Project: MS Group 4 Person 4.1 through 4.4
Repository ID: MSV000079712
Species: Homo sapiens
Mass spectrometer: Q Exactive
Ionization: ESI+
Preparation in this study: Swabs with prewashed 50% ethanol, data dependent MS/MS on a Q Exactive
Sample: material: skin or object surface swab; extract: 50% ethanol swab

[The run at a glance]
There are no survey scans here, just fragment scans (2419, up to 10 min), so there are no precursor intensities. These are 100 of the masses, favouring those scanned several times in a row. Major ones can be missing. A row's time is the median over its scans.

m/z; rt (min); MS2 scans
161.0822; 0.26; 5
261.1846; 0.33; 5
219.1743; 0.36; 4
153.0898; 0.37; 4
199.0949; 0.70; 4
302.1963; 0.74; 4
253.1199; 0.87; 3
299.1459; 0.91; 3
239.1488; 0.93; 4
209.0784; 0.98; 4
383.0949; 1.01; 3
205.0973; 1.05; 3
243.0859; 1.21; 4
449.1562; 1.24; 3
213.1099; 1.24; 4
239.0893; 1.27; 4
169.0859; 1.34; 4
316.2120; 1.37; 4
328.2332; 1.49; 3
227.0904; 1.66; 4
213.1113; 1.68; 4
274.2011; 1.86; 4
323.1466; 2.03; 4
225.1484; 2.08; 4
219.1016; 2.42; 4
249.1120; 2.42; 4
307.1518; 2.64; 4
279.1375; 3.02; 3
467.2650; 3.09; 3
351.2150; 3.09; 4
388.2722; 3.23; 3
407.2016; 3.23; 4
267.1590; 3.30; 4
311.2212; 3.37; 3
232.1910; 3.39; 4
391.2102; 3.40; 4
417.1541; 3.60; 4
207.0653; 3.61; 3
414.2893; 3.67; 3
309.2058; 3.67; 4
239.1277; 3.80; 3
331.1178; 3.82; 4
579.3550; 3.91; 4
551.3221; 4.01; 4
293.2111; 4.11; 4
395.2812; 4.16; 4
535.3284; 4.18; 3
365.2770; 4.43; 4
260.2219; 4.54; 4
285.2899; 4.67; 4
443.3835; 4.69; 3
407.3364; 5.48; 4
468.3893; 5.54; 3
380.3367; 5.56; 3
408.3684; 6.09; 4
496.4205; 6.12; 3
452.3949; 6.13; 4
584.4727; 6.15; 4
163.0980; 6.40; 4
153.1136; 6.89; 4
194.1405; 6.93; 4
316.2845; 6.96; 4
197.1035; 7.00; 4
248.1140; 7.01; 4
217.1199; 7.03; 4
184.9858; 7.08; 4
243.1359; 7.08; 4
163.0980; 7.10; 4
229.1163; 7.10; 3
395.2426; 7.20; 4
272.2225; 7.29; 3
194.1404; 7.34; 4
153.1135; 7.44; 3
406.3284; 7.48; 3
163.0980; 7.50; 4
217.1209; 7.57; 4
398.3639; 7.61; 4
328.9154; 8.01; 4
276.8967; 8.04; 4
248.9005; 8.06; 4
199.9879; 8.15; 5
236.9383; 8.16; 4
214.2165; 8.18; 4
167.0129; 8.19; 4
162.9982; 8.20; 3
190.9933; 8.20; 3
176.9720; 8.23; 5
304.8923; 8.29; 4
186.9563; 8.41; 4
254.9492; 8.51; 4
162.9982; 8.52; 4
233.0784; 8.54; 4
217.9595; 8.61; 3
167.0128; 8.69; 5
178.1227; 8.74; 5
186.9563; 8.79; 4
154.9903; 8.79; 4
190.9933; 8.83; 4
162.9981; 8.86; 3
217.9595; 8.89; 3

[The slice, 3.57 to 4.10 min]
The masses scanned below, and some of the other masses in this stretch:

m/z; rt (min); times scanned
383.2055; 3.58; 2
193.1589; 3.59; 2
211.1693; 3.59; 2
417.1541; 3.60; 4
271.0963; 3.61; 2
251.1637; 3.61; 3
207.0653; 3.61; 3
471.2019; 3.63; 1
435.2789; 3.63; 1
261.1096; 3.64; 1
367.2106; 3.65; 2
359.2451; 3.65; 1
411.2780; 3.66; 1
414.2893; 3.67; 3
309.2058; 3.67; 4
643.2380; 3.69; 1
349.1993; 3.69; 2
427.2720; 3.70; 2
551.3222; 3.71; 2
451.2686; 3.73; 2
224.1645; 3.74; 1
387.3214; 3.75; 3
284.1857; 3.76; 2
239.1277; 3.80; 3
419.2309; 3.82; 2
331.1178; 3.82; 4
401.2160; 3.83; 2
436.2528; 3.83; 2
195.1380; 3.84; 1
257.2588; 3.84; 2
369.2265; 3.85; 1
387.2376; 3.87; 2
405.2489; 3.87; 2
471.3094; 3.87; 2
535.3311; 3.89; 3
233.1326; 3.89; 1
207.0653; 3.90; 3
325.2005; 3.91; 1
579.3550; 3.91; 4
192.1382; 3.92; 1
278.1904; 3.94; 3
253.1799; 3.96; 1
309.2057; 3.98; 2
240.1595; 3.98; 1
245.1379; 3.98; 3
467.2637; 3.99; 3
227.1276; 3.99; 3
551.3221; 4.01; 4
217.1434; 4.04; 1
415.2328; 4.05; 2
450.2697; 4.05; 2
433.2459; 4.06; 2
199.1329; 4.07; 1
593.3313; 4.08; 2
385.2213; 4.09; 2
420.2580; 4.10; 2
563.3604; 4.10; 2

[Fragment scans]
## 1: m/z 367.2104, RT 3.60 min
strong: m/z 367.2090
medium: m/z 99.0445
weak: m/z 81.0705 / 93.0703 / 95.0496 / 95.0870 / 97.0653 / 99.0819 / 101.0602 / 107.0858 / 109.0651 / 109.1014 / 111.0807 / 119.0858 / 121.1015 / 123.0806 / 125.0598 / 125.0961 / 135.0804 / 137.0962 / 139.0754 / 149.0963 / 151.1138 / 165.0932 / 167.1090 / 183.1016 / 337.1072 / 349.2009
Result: Precursor loses H2O to 349.2009. By mass alone: 149.0963 C10H13O+, 137.0962 C9H13O+, 135.0804 C9H11O+, 125.0961 C8H13O+, 125.0598 C7H9O2+, 123.0806 C8H11O+, 121.1015 C9H13+, 119.0858 C9H11+, 111.0807 C7H11O+, 109.1014 C8H13+, 109.0651 C7H9O+, 107.0858 C8H11+, 101.0602 C5H9O2+, 99.0445 C5H7O2+, 97.0653 C6H9O+, 95.0496 C6H7O+, 93.0703 C7H9+, 81.0705 C6H9+. Formula: undetermined. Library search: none.

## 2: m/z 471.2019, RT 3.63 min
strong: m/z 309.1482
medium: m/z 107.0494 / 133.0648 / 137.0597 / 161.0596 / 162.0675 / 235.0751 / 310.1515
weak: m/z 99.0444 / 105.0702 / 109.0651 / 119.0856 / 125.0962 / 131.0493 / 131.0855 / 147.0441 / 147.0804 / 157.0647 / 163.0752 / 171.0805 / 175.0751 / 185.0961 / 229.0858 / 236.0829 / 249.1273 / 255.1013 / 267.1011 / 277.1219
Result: Best ion formula, uncertain: C26H31O8+. Estimated probability 0.75.
Annotated peaks:
m/z 107.0494 C7H7O+
m/z 133.0648 C9H9O+
m/z 137.0597 C8H9O2+
m/z 147.0441 C9H7O2+
m/z 147.0804 C10H11O+
m/z 161.0596 C10H9O2+
m/z 162.0675 C10H10O2+•
m/z 163.0752 C10H11O2+
m/z 185.0961 C13H13O+
m/z 229.0858 C14H13O3+
m/z 235.0751 C16H11O2+
m/z 255.1013 C16H15O3+
m/z 267.1011 C17H15O3+
m/z 277.1219 C19H17O2+ (C7H14O6 lost)
m/z 309.1482 C20H21O3+ (C6H10O5 lost)

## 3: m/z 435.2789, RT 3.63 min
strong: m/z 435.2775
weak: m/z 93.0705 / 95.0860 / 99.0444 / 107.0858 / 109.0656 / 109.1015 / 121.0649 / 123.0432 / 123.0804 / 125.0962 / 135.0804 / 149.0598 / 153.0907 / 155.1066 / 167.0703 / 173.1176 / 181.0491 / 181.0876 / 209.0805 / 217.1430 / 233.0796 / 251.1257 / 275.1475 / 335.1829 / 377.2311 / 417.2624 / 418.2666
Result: By mass alone: 173.1176 C9H17O3+, 125.0962 C8H13O+, 123.0804 C8H11O+, 121.0649 C8H9O+, 109.1015 C8H13+, 109.0656 C7H9O+, 107.0858 C8H11+, 99.0444 C5H7O2+, 95.0860 C7H11+, 93.0705 C7H9+. Formula: undetermined. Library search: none.

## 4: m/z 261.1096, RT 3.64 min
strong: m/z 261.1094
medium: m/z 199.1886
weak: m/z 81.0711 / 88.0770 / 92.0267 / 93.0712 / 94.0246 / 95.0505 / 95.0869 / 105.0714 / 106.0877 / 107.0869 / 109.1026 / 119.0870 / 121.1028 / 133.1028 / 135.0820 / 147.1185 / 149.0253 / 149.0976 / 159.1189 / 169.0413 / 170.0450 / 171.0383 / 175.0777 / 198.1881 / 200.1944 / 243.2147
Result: Ion formula C13H18NaO4+; adduct and structure open. This ion alone may not settle the call.

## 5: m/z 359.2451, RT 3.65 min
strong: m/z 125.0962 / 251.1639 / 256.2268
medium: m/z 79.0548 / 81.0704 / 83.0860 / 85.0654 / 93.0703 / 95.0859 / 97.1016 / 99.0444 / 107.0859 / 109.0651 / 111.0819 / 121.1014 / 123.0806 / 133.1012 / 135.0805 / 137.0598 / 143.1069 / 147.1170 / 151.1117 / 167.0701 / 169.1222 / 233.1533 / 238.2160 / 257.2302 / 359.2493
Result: By mass alone: 151.1117 C10H15O+, 147.1170 C11H15+, 143.1069 C8H15O2+, 135.0805 C9H11O+, 133.1012 C10H13+, 125.0962 C8H13O+, 123.0806 C8H11O+, 121.1014 C9H13+, 109.0651 C7H9O+, 107.0859 C8H11+, 99.0444 C5H7O2+, 97.1016 C7H13+, 95.0859 C7H11+, 93.0703 C7H9+, 85.0654 C5H9O+, 83.0860 C6H11+, 81.0704 C6H9+, 79.0548 C6H7+. Formula: undetermined. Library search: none.

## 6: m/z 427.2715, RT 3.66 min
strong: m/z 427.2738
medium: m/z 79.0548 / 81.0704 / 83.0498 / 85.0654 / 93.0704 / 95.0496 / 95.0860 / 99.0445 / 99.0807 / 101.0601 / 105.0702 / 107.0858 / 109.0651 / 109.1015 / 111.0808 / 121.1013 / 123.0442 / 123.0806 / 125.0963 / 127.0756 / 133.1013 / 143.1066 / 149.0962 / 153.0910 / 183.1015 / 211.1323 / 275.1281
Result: By mass alone: 149.0962 C10H13O+, 133.1013 C10H13+, 127.0756 C7H11O2+, 125.0963 C8H13O+, 123.0806 C8H11O+, 123.0442 C7H7O2+, 121.1013 C9H13+, 111.0808 C7H11O+, 109.1015 C8H13+, 109.0651 C7H9O+, 107.0858 C8H11+, 105.0702 C8H9+, 101.0601 C5H9O2+, 99.0807 C6H11O+, 99.0445 C5H7O2+, 95.0860 C7H11+, 95.0496 C6H7O+, 93.0704 C7H9+, 85.0654 C5H9O+, 83.0498 C5H7O+, 81.0704 C6H9+, 79.0548 C6H7+. Formula: undetermined. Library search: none.

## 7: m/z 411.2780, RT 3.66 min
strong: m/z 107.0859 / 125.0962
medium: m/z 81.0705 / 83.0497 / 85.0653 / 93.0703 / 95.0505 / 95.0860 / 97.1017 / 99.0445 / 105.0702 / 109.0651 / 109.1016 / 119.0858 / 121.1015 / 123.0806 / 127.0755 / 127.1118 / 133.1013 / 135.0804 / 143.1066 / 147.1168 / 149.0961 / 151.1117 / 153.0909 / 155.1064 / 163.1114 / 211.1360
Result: By mass alone: 149.0961 C10H13O+, 147.1168 C11H15+, 135.0804 C9H11O+, 133.1013 C10H13+, 127.1118 C8H15O+, 127.0755 C7H11O2+, 125.0962 C8H13O+, 123.0806 C8H11O+, 121.1015 C9H13+, 119.0858 C9H11+, 109.1016 C8H13+, 109.0651 C7H9O+, 107.0859 C8H11+, 105.0702 C8H9+, 99.0445 C5H7O2+, 97.1017 C7H13+, 95.0860 C7H11+, 93.0703 C7H9+, 85.0653 C5H9O+, 83.0497 C5H7O+, 81.0705 C6H9+. Formula: undetermined. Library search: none.

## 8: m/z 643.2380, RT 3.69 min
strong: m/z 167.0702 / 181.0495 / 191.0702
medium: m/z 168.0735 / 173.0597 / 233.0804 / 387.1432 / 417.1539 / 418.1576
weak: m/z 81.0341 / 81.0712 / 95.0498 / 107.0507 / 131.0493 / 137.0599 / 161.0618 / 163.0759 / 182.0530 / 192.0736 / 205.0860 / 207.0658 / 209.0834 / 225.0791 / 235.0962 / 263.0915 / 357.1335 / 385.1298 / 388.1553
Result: Likely formula C33H38O13 ([M+H]+, ion C33H39O13+). Estimated probability 0.90. Class: Furanoid lignans.
Annotated peaks:
m/z 81.0341 C5H5O+
m/z 95.0498 C6H7O+
m/z 131.0493 C9H7O+
m/z 137.0599 C8H9O2+
m/z 163.0759 C10H11O2+
m/z 167.0702 C9H11O3+
m/z 173.0597 C11H9O2+
m/z 181.0495 C9H9O4+
m/z 191.0702 C11H11O3+
m/z 205.0860 C12H13O3+
m/z 207.0658 C11H11O4+
m/z 233.0804 C13H13O4+
m/z 235.0962 C13H15O4+
m/z 263.0915 C14H15O5+
m/z 357.1335 C20H21O6+
m/z 385.1298 C21H21O7+
m/z 387.1432 C21H23O7+
m/z 417.1539 C22H25O8+

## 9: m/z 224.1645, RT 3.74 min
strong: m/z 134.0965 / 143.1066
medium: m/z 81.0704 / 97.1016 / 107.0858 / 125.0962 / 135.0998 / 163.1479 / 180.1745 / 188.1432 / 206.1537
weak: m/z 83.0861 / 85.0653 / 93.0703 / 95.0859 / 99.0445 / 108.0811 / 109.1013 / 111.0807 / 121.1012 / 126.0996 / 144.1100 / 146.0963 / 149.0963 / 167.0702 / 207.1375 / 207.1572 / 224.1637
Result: Ion formula C13H22NO2+; adduct and structure open. Estimated probability 1.00.
Annotated peaks:
m/z 81.0704 C6H9+ (C7H13NO2 lost)
m/z 83.0861 C6H11+ (C7H11NO2 lost)
m/z 85.0653 C5H9O+ (C8H13NO lost)
m/z 93.0703 C7H9+ (C6H13NO2 lost)
m/z 95.0859 C7H11+ (C6H11NO2 lost)
m/z 97.1016 C7H13+ (C6H9NO2 lost)
m/z 99.0445 C5H7O2+ (C8H15N lost)
m/z 107.0858 C8H11+ (C5H11NO2 lost)
m/z 108.0811 C7H10N+ (C6H12O2 lost)
m/z 109.1013 C8H13+ (C5H9NO2 lost)
m/z 111.0807 C7H11O+ (C6H11NO lost)
m/z 121.1012 C9H13+ (C4H9NO2 lost)
m/z 125.0962 C8H13O+ (C5H9NO lost)
m/z 134.0965 C9H12N+ (C4H10O2 lost)
m/z 143.1066 C8H15O2+ (C5H7N lost)
m/z 146.0963 C10H12N+
m/z 149.0963 C10H13O+ (C3H9NO lost)
m/z 163.1479 C12H19+ (CH3NO2 lost)
m/z 180.1745 C12H22N+ (CO2 lost)
m/z 188.1432 C13H18N+ (2 H2O lost)
m/z 206.1537 C13H20NO+ (H2O lost)
m/z 207.1375 C13H19O2+ (NH3 lost)
m/z 224.1637 C13H22NO2+ (precursor)

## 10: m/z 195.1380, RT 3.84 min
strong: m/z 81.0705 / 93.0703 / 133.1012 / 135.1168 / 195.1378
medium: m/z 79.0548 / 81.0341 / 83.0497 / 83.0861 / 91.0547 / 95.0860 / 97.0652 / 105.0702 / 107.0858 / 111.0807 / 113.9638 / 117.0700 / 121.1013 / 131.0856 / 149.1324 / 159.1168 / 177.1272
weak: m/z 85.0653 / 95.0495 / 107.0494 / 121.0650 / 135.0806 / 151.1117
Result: Ion formula C12H19O2+; adduct and structure open. Estimated probability 1.00.
Annotated peaks:
m/z 79.0548 C6H7+ (C6H12O2 lost)
m/z 81.0341 C5H5O+ (C7H14O lost)
m/z 81.0705 C6H9+ (C6H10O2 lost)
m/z 83.0497 C5H7O+ (C7H12O lost)
m/z 83.0861 C6H11+ (C6H8O2 lost)
m/z 85.0653 C5H9O+ (C7H10O lost)
m/z 91.0547 C7H7+ (C5H12O2 lost)
m/z 93.0703 C7H9+ (C5H10O2 lost)
m/z 95.0495 C6H7O+ (C6H12O lost)
m/z 95.0860 C7H11+ (C5H8O2 lost)
m/z 97.0652 C6H9O+ (C6H10O lost)
m/z 105.0702 C8H9+ (C4H10O2 lost)
m/z 107.0494 C7H7O+ (C5H12O lost)
m/z 107.0858 C8H11+ (C4H8O2 lost)
m/z 111.0807 C7H11O+ (C5H8O lost)
m/z 117.0700 C9H9+
m/z 121.0650 C8H9O+ (C4H10O lost)
m/z 121.1013 C9H13+ (C3H6O2 lost)
m/z 131.0856 C10H11+
m/z 133.1012 C10H13+ (C2H6O2 lost)
m/z 135.0806 C9H11O+ (C3H8O lost)
m/z 135.1168 C10H15+ (C2H4O2 lost)
m/z 149.1324 C11H17+ (CH2O2 lost)
m/z 151.1117 C10H15O+ (C2H4O lost)
m/z 159.1168 C12H15+ (2 H2O lost)
m/z 177.1272 C12H17O+ (H2O lost)
m/z 195.1378 C12H19O2+ (precursor)

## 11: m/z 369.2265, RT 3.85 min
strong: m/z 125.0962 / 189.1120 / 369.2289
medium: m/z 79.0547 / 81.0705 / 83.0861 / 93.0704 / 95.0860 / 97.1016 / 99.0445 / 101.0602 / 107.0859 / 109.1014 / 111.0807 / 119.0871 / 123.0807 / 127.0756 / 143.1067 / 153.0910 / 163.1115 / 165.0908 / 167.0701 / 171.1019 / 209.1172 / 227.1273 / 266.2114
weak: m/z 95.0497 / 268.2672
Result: Ion formula C20H33O6+; adduct and structure open. Estimated probability 1.00.
Annotated peaks:
m/z 79.0547 C6H7+
m/z 81.0705 C6H9+
m/z 83.0861 C6H11+
m/z 93.0704 C7H9+
m/z 95.0497 C6H7O+
m/z 95.0860 C7H11+
m/z 97.1016 C7H13+
m/z 99.0445 C5H7O2+
m/z 101.0602 C5H9O2+
m/z 107.0859 C8H11+
m/z 109.1014 C8H13+
m/z 111.0807 C7H11O+
m/z 123.0807 C8H11O+
m/z 125.0962 C8H13O+
m/z 127.0756 C7H11O2+
m/z 143.1067 C8H15O2+
m/z 153.0910 C9H13O2+
m/z 163.1115 C11H15O+
m/z 165.0908 C10H13O2+
m/z 167.0701 C9H11O3+
m/z 171.1019 C9H15O3+ (C11H18O3 lost)
m/z 189.1120 C9H17O4+ (C11H16O2 lost)
m/z 209.1172 C12H17O3+ (C8H16O3 lost)
m/z 227.1273 C12H19O4+ (C8H14O2 lost)
m/z 369.2289 C20H33O6+ (precursor)

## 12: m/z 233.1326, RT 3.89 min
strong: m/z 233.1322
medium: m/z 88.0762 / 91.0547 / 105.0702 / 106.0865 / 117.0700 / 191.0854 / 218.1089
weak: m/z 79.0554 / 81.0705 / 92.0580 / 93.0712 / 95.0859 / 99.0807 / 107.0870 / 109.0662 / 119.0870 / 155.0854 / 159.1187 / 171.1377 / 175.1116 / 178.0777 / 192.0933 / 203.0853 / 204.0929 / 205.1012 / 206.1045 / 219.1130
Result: Ion formula C18H17+; adduct and structure open. Estimated probability 1.00.
Chance of each structure:
C=CC=C1c2ccccc2CCc2ccccc21 as [M+H]+, p=11%
OCCC=C1c2ccccc2CCc2ccccc21 as [M+H-H2O]+, p=3%
something else, p=86%
Annotated peaks:
m/z 81.0705 C6H9+ (C12H8 lost)
m/z 91.0547 C7H7+ (C11H10 lost)
m/z 95.0859 C7H11+ (C11H6 lost)
m/z 105.0702 C8H9+ (C10H8 lost)
m/z 117.0700 C9H9+ (C9H8 lost)
m/z 155.0854 C12H11+ (C6H6 lost)
m/z 191.0854 C15H11+ (C3H6 lost)
m/z 203.0853 C16H11+ (C2H6 lost)
m/z 204.0929 C16H12+•
m/z 205.1012 C16H13+ (C2H4 lost)
m/z 218.1089 C17H14+•
m/z 233.1322 C18H17+ (precursor)

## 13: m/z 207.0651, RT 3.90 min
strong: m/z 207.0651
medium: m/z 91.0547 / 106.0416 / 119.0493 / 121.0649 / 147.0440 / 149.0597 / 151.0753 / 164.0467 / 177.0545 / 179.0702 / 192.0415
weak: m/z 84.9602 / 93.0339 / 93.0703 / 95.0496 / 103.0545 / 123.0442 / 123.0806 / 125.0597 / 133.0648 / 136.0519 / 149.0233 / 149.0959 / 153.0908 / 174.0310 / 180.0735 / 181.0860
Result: Ion formula C11H11O4+; adduct and structure open. Estimated probability 1.00.
Annotated peaks:
m/z 91.0547 C7H7+ (C4H4O4 lost)
m/z 93.0339 C6H5O+ (C5H6O3 lost)
m/z 93.0703 C7H9+ (C4H2O4 lost)
m/z 95.0496 C6H7O+ (C5H4O3 lost)
m/z 103.0545 C8H7+ (C3H4O4 lost)
m/z 106.0416 C7H6O+•
m/z 119.0493 C8H7O+ (C3H4O3 lost)
m/z 121.0649 C8H9O+ (C3H2O3 lost)
m/z 123.0442 C7H7O2+ (C4H4O2 lost)
m/z 123.0806 C8H11O+ (C3O3 lost)
m/z 125.0597 C7H9O2+ (C4H2O2 lost)
m/z 133.0648 C9H9O+ (C2H2O3 lost)
m/z 136.0519 C8H8O2+•
m/z 147.0440 C9H7O2+ (C2H4O2 lost)
m/z 149.0233 C8H5O3+ (C3H6O lost)
m/z 149.0597 C9H9O2+ (C2H2O2 lost)
m/z 151.0753 C9H11O2+ (C2O2 lost)
m/z 164.0467 C9H8O3+•
m/z 174.0310 C10H6O3+•
m/z 177.0545 C10H9O3+ (CH2O lost)
m/z 179.0702 C10H11O3+ (CO lost)
m/z 192.0415 C10H8O4+•
m/z 207.0651 C11H11O4+ (precursor)

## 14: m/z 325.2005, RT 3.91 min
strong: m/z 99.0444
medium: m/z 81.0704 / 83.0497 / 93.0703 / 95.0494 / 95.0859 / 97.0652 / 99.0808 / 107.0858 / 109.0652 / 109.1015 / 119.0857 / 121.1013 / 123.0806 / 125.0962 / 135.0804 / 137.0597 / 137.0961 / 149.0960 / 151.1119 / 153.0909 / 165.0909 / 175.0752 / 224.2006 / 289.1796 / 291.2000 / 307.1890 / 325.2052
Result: Likely formula C18H28O5 ([M+H]+, ion C18H29O5+). Estimated probability 0.87.
Chance of each structure for C18H28O5 [M+H]+:
Hymeglusin, CC(=CC(=O)O)C=C(C)CC(C)CCCCC1OC(=O)C1CO, p=9%
CC12CC3OCCCC3OC1CC1OC3CCCOC3CC1O2, p=5%
something else, p=86%
Annotated peaks:
m/z 81.0704 C6H9+
m/z 83.0497 C5H7O+
m/z 93.0703 C7H9+
m/z 95.0494 C6H7O+
m/z 95.0859 C7H11+
m/z 97.0652 C6H9O+
m/z 99.0444 C5H7O2+
m/z 99.0808 C6H11O+
m/z 107.0858 C8H11+
m/z 109.0652 C7H9O+
m/z 109.1015 C8H13+
m/z 119.0857 C9H11+
m/z 121.1013 C9H13+
m/z 123.0806 C8H11O+
m/z 125.0962 C8H13O+
m/z 135.0804 C9H11O+ (C9H18O4 lost)
m/z 137.0597 C8H9O2+ (C10H20O3 lost)
m/z 137.0961 C9H13O+ (C9H16O4 lost)
m/z 149.0960 C10H13O+ (C8H16O4 lost)
m/z 151.1119 C10H15O+ (C8H14O4 lost)
m/z 153.0909 C9H13O2+ (C9H16O3 lost)
m/z 165.0909 C10H13O2+ (C8H16O3 lost)
m/z 175.0752 C11H11O2+
m/z 289.1796 C18H25O3+ (2 H2O lost)

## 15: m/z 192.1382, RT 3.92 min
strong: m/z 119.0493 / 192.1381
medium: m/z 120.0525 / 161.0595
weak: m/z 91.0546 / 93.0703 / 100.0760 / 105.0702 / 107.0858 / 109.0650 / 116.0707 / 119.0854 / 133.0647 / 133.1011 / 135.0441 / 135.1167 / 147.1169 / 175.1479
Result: Ion formula C12H18NO+; adduct and structure open. Estimated probability 1.00.
Annotated peaks:
m/z 100.0760 C5H10NO+ (C7H8 lost)
m/z 105.0702 C8H9+ (C4H9NO lost)
m/z 119.0493 C8H7O+ (C4H11N lost)
m/z 133.0647 C9H9O+ (C3H9N lost)
m/z 135.1167 C10H15+ (C2H3NO lost)
m/z 192.1381 C12H18NO+ (precursor)

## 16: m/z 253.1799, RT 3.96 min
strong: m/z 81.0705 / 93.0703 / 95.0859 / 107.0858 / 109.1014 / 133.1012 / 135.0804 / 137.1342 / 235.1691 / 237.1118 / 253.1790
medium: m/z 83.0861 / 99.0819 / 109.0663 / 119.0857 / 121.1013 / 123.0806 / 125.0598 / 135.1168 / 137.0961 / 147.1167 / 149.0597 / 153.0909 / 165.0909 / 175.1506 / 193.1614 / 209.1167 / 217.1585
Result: Likely formula C15H24O3 ([M+H]+, ion C15H25O3+). Estimated probability 0.94.
Annotated peaks:
m/z 81.0705 C6H9+ (C9H16O3 lost)
m/z 83.0861 C6H11+ (C9H14O3 lost)
m/z 93.0703 C7H9+ (C8H16O3 lost)
m/z 95.0859 C7H11+ (C8H14O3 lost)
m/z 107.0858 C8H11+ (C7H14O3 lost)
m/z 109.1014 C8H13+ (C7H12O3 lost)
m/z 119.0857 C9H11+ (C6H14O3 lost)
m/z 121.1013 C9H13+ (C6H12O3 lost)
m/z 123.0806 C8H11O+ (C7H14O2 lost)
m/z 125.0598 C7H9O2+ (C8H16O lost)
m/z 133.1012 C10H13+ (C5H12O3 lost)
m/z 135.0804 C9H11O+ (C6H14O2 lost)
m/z 135.1168 C10H15+ (C5H10O3 lost)
m/z 137.0961 C9H13O+ (C6H12O2 lost)
m/z 147.1167 C11H15+ (C4H10O3 lost)
m/z 153.0909 C9H13O2+ (C6H12O lost)
m/z 165.0909 C10H13O2+ (C5H12O lost)
m/z 209.1167 C12H17O3+ (C3H8 lost)
m/z 217.1585 C15H21O+ (2 H2O lost)
m/z 235.1691 C15H23O2+ (H2O lost)
m/z 253.1790 C15H25O3+ (precursor)

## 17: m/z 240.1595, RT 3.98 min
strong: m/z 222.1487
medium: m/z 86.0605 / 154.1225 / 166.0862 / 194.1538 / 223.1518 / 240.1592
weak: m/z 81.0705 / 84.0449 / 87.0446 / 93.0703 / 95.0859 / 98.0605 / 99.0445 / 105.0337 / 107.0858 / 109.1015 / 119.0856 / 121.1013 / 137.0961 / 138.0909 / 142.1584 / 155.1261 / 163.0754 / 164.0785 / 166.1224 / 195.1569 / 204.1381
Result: Likely formula C13H21NO3 ([M+H]+, ion C13H22NO3+). Estimated probability 0.81.
Annotated peaks:
m/z 86.0605 C4H8NO+ (C9H14O2 lost)
m/z 87.0446 C4H7O2+ (C9H15NO lost)
m/z 137.0961 C9H13O+ (C4H9NO2 lost)
m/z 154.1225 C9H16NO+ (C4H6O2 lost)
m/z 166.0862 C9H12NO2+ (C4H10O lost)
m/z 166.1224 C10H16NO+ (C3H6O2 lost)
m/z 194.1538 C12H20NO+ (CH2O2 lost)
m/z 222.1487 C13H20NO2+ (H2O lost)
m/z 240.1592 C13H22NO3+ (precursor)

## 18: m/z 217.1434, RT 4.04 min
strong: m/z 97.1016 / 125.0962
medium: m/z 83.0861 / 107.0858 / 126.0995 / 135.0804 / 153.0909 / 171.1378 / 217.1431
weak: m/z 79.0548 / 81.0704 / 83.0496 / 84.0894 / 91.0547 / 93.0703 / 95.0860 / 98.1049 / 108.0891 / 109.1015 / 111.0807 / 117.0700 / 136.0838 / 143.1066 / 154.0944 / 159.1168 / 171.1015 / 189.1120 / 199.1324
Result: Ion formula C11H21O4+; adduct and structure open. Estimated probability 1.00.
Annotated peaks:
m/z 79.0548 C6H7+
m/z 81.0704 C6H9+ (C5H12O4 lost)
m/z 83.0861 C6H11+ (C5H10O4 lost)
m/z 93.0703 C7H9+
m/z 97.1016 C7H13+ (C4H8O4 lost)
m/z 107.0858 C8H11+
m/z 125.0962 C8H13O+ (C3H8O3 lost)
m/z 135.0804 C9H11O+
m/z 143.1066 C8H15O2+ (C3H6O2 lost)
m/z 153.0909 C9H13O2+
m/z 171.1015 C9H15O3+ (C2H6O lost)
m/z 171.1378 C10H19O2+ (CH2O2 lost)
m/z 189.1120 C9H17O4+ (C2H4 lost)
m/z 217.1431 C11H21O4+ (precursor)

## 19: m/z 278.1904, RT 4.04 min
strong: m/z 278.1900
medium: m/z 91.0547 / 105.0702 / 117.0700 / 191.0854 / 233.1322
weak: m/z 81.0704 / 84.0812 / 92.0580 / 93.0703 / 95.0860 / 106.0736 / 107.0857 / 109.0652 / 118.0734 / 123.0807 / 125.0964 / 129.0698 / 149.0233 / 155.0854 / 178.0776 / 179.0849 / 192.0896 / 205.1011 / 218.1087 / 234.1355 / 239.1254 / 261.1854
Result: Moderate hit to Amitriptyline, c1cccc2c1C(=CCCN(C)C)c1ccccc1CC2; C20H23N as [M+H]+. The formula is firmer than the structure.
Annotated peaks:
m/z 84.0812 C5H10N+ (C15H14 lost)
m/z 91.0547 C7H7+ (C13H17N lost)
m/z 105.0702 C8H9+ (C12H15N lost)
m/z 117.0700 C9H9+ (C11H15N lost)
m/z 129.0698 C10H9+ (C10H15N lost)
m/z 155.0854 C12H11+ (C8H13N lost)
m/z 179.0849 C14H11+ (C6H13N lost)
m/z 191.0854 C15H11+ (C5H13N lost)
m/z 205.1011 C16H13+ (C4H11N lost)
m/z 218.1087 C17H14+•
m/z 233.1322 C18H17+ (C2H7N lost)
m/z 278.1900 C20H24N+ (precursor)

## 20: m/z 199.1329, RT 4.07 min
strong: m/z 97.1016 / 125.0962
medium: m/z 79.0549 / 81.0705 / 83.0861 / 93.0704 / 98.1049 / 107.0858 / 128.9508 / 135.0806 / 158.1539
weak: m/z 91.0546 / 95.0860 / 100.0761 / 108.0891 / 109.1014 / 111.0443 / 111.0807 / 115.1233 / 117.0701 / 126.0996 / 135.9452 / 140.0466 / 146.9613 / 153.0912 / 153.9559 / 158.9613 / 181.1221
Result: Ion formula C11H19O3+; adduct and structure open. May be an in-source fragment. Estimated probability 1.00.
Annotated peaks:
m/z 79.0549 C6H7+ (C5H12O3 lost)
m/z 81.0705 C6H9+ (C5H10O3 lost)
m/z 83.0861 C6H11+ (C5H8O3 lost)
m/z 91.0546 C7H7+
m/z 93.0704 C7H9+ (C4H10O3 lost)
m/z 95.0860 C7H11+ (C4H8O3 lost)
m/z 97.1016 C7H13+ (C4H6O3 lost)
m/z 107.0858 C8H11+ (C3H8O3 lost)
m/z 109.1014 C8H13+ (C3H6O3 lost)
m/z 111.0443 C6H7O2+ (C5H12O lost)
m/z 111.0807 C7H11O+ (C4H8O2 lost)
m/z 125.0962 C8H13O+ (C3H6O2 lost)
m/z 135.0806 C9H11O+
m/z 153.0912 C9H13O2+ (C2H6O lost)

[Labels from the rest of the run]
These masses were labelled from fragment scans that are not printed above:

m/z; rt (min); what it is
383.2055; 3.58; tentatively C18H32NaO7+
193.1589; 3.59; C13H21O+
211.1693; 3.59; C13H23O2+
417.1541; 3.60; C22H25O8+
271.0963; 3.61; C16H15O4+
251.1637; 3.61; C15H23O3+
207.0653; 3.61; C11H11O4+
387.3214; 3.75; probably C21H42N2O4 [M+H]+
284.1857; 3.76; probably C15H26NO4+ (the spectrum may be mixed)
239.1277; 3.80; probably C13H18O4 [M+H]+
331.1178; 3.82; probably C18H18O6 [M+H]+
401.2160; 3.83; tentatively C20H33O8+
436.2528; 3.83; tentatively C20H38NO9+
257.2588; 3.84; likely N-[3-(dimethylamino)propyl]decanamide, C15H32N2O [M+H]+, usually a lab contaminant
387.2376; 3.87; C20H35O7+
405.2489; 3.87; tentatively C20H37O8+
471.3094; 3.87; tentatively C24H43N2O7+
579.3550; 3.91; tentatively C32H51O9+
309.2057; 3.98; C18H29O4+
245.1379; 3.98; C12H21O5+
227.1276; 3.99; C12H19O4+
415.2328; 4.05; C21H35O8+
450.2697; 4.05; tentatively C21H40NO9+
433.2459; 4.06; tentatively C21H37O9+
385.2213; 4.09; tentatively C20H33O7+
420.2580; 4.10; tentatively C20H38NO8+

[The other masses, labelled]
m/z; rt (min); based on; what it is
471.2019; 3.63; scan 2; tentatively C26H31O8+
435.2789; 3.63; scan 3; no label
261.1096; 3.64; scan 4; probably C13H18NaO4+
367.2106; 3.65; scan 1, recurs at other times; no label (perhaps background, or a peak's tail)
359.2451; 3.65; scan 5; no label
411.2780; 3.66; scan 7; no label
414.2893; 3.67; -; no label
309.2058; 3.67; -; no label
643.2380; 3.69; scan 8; probably C33H38O13 [M+H]+
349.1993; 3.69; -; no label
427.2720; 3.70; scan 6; no label
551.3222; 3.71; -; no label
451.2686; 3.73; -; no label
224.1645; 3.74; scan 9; C13H22NO2+
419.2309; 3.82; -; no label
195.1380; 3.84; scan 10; C12H19O2+
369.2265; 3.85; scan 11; C20H33O6+
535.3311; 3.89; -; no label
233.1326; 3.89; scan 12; C18H17+
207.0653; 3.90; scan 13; C11H11O4+
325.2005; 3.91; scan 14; probably C18H28O5 [M+H]+
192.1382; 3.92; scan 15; C12H18NO+
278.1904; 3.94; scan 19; tentatively Amitriptyline or an isomer, C20H23N [M+H]+
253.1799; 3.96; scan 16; probably C15H24O3 [M+H]+
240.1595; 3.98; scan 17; probably C13H21NO3 [M+H]+
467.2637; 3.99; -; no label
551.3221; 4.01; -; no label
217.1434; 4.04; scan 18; C11H21O4+
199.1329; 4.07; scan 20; C11H19O3+
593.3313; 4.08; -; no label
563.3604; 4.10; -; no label